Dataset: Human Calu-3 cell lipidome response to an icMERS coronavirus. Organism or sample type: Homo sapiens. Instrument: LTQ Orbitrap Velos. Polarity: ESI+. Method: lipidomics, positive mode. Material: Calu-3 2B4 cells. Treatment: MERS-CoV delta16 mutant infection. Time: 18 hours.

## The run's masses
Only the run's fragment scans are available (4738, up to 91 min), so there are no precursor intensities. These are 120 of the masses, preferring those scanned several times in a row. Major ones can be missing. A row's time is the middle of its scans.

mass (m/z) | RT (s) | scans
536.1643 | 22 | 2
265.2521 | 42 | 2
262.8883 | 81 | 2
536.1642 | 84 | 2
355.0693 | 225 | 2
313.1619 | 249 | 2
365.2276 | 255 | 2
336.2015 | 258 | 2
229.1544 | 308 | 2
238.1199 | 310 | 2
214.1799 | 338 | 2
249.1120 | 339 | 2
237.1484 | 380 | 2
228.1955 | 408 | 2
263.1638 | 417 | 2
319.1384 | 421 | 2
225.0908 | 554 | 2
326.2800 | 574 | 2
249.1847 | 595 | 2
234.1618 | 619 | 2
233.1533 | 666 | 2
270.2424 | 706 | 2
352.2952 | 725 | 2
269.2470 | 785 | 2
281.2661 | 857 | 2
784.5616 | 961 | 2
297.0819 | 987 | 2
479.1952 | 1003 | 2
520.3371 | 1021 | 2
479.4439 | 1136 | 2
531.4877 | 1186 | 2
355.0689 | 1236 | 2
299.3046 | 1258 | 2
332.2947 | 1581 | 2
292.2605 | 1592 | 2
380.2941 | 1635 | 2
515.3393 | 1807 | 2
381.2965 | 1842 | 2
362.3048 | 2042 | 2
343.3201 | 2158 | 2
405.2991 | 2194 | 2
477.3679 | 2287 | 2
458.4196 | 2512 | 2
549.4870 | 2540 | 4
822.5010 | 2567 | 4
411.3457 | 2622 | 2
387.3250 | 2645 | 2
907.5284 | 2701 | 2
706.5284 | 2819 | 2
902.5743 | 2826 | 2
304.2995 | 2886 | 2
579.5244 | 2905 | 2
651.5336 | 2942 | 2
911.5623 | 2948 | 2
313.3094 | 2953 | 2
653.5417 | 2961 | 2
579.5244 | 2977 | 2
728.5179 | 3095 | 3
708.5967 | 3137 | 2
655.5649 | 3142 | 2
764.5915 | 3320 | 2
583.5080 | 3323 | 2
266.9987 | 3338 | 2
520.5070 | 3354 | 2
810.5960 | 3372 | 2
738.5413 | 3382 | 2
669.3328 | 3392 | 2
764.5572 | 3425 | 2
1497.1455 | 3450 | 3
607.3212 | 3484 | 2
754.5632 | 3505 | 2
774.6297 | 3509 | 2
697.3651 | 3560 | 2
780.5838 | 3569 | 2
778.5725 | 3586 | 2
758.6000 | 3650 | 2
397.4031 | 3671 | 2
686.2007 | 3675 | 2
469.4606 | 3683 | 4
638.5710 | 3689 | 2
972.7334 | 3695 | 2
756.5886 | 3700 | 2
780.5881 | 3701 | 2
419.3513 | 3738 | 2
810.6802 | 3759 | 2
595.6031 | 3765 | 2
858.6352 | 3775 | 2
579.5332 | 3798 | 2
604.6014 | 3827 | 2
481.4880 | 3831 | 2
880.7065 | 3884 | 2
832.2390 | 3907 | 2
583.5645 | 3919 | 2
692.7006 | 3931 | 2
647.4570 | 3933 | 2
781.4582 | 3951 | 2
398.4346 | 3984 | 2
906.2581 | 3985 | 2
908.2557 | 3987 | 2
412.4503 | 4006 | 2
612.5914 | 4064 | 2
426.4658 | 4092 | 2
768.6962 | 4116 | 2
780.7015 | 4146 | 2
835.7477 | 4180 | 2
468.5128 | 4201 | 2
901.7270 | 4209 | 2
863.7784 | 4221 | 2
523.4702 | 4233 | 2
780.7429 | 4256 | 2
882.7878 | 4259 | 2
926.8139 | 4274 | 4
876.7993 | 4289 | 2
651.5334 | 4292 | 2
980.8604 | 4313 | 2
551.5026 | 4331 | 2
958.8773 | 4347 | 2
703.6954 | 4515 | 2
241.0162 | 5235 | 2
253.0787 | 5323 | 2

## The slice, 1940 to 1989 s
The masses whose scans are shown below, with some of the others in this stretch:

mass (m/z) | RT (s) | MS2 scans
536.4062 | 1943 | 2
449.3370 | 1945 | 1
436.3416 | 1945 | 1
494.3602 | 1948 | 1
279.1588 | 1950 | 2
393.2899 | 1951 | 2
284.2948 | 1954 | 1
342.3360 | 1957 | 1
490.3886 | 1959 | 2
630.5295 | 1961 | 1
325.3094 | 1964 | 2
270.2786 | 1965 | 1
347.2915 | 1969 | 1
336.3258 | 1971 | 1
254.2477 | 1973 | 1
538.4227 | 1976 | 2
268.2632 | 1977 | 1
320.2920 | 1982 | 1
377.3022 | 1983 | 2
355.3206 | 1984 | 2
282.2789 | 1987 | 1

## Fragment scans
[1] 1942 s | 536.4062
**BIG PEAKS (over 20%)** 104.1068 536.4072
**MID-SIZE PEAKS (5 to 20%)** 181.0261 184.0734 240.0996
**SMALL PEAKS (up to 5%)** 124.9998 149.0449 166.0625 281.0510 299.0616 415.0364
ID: Likely formula C28H58NO6P ([M+H]+, ion C28H59NO6P+). Likely class: Glycerophospholipids.

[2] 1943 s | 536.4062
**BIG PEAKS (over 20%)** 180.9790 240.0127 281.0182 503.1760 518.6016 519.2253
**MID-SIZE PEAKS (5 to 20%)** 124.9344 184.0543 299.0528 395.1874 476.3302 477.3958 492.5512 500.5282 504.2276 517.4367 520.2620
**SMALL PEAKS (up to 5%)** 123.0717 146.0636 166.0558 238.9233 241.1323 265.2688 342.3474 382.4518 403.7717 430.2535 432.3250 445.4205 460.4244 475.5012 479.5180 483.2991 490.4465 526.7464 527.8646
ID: Composition C28H59NO6P+; not identified further. A better scan would help confirm this.

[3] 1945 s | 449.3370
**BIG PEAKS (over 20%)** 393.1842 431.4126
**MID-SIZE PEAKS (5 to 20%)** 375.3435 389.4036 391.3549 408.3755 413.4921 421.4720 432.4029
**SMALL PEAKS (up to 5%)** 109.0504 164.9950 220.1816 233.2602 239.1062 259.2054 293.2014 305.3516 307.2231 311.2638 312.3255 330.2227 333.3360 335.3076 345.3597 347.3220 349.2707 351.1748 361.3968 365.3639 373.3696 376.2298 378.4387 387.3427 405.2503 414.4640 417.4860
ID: Tentative composition C26H45N2O4+. A better scan would help confirm this. Much of the strong signal is not assigned to this ion.

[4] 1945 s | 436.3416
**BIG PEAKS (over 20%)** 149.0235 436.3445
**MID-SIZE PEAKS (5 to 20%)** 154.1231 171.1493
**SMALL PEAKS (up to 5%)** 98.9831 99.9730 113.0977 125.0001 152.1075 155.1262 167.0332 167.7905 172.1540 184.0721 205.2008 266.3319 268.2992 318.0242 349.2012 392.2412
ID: By mass alone: 171.1493 C9H19N2O+, 154.1231 C9H16NO+, 152.1075 C9H14NO+. Formula: undetermined. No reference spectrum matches.

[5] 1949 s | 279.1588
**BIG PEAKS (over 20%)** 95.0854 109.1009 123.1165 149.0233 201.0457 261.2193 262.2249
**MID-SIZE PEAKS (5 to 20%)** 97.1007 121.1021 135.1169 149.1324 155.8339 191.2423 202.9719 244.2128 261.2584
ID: Likely formula C16H22O4 ([M+H]+, ion C16H23O4+). Likely class: Benzene and substituted derivatives.

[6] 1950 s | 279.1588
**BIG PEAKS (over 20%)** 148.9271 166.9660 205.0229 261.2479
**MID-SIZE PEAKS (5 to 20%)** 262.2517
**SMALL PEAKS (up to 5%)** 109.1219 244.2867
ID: Composition C16H23O4+; not identified further. A better scan would help confirm this. Much of the strong signal is not assigned to this ion.

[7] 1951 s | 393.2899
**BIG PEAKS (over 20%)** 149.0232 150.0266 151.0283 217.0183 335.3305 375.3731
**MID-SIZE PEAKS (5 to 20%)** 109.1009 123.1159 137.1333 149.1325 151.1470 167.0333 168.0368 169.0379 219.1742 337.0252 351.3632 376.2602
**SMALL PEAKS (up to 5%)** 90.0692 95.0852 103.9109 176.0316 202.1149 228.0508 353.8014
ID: By mass alone: 149.1325 C11H17+, 109.1009 C8H13+. Formula: undetermined. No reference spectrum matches.

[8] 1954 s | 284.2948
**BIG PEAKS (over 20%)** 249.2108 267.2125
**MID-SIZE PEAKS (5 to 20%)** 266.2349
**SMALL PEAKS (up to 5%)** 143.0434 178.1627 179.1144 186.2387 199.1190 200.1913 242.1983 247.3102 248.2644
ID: Tentative composition C18H38NO+. Much of the strong signal is not assigned to this ion.

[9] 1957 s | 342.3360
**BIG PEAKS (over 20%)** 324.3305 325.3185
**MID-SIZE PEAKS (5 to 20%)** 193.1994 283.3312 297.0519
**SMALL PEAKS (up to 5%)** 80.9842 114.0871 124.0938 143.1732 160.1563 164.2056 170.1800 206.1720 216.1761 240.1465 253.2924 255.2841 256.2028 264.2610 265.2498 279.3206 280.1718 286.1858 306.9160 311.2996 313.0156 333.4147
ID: Tentative composition C21H44NO2+.

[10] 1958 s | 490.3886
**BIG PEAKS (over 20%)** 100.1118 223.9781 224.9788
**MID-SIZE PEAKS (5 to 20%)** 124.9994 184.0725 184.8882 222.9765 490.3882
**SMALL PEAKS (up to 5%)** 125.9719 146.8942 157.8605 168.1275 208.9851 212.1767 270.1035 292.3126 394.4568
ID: Tentative composition C30H52NO4+. A better scan would help confirm this.

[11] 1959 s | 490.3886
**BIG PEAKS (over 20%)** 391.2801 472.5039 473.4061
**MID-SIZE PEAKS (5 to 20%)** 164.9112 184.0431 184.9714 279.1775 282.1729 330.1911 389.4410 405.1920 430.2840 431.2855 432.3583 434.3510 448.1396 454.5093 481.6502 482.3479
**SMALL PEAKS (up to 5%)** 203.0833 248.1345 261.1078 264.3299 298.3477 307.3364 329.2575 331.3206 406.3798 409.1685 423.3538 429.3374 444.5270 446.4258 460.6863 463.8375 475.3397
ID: Tentative composition C30H52NO4+. Much of the strong signal is not assigned to this ion.

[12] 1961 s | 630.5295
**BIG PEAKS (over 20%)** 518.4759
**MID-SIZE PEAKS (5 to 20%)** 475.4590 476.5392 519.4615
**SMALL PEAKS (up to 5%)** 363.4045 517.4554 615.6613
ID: Reads as inorganic or metal-containing ion. A better scan would help confirm this.

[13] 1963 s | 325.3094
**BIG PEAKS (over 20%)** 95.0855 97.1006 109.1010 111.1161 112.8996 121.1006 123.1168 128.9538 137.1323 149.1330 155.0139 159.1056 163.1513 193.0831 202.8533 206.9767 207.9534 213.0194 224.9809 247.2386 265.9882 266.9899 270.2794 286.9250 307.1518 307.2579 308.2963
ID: Tentative composition C21H41O2+.

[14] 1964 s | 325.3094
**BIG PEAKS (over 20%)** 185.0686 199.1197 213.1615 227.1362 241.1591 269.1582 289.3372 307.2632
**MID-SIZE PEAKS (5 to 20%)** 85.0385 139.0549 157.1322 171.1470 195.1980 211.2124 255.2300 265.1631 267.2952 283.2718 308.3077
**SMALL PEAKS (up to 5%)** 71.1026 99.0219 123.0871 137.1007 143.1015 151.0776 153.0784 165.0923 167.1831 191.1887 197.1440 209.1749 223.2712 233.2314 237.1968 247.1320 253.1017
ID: Tentative composition C21H41O2+. A better scan would help confirm this. Much of the strong signal is not assigned to this ion.

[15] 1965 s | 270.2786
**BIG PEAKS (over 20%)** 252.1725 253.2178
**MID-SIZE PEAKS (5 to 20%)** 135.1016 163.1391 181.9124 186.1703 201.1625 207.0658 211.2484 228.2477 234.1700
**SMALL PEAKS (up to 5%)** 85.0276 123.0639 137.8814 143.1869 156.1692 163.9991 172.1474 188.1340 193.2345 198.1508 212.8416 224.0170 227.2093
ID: Tentative composition C17H36NO+. A better scan would help confirm this. Much of the strong signal is not assigned to this ion.

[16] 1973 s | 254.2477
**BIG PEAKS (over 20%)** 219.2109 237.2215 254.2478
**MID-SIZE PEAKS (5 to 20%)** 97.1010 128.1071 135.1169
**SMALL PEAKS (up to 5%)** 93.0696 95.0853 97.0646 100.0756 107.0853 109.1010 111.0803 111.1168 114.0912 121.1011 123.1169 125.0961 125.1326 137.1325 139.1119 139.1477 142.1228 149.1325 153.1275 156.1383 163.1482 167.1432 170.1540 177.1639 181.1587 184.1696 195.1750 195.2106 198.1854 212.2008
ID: Likely formula C16H31NO ([M+H]+, ion C16H32NO+). Likely class: Fatty Acyls.

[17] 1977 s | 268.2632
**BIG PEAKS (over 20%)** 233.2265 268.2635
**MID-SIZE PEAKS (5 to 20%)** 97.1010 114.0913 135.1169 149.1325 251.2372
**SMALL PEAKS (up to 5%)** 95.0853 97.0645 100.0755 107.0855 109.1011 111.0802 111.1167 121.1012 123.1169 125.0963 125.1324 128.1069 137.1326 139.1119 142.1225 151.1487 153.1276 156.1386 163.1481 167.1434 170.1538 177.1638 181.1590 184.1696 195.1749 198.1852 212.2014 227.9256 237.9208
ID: Composition C17H34NO+; not identified further.

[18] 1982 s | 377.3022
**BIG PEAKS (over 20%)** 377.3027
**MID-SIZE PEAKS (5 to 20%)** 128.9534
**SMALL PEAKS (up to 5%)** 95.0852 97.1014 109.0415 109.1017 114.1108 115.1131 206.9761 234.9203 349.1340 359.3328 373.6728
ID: Composition C22H42NaO3+; not identified further. This ion alone may not settle the call.

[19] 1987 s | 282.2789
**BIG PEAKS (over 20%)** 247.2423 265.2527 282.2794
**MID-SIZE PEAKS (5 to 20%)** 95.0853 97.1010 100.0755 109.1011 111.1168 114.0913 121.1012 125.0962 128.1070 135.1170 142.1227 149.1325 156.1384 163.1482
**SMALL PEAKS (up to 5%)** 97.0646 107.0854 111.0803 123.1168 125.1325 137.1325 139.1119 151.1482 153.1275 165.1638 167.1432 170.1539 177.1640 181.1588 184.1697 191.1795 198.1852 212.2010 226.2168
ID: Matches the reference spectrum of FA 18:1 amide: C18H35NO, ion [M+H]+. (fatty acid amide)

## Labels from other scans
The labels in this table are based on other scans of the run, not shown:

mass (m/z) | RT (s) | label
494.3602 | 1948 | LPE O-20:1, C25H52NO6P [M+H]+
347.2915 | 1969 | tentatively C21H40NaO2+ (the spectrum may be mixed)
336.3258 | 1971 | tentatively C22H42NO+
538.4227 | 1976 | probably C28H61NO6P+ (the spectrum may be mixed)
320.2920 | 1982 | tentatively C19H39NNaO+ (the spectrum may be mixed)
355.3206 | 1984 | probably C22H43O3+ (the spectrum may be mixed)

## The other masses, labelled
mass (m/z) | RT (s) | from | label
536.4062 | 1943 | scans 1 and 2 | probably C28H58NO6P [M+H]+
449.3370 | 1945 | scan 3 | tentatively C26H45N2O4+ (the spectrum may be mixed)
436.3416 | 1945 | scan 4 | unassigned
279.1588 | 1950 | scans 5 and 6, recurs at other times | probably C16H22O4 [M+H]+ (perhaps background, or a peak's tail)
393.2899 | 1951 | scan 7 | unassigned
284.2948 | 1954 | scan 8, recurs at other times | tentatively C18H38NO+ (the spectrum may be mixed) (perhaps background, or a peak's tail)
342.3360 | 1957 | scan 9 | tentatively C21H44NO2+
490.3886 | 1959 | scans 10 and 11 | tentatively C30H52NO4+
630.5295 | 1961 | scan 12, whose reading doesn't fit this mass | unassigned
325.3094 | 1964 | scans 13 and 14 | tentatively C21H41O2+
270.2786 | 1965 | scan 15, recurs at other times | tentatively C17H36NO+ (the spectrum may be mixed) (perhaps background, or a peak's tail)
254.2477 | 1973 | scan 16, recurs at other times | probably C16H31NO [M+H]+ (perhaps background, or a peak's tail)
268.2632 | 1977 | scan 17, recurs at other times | C17H34NO+ (perhaps background, or a peak's tail)
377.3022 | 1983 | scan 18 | probably C22H42NaO3+
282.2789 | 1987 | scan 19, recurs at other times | putatively FA 18:1 amide, C18H35NO [M+H]+, usually a lab contaminant (perhaps background, or a peak's tail)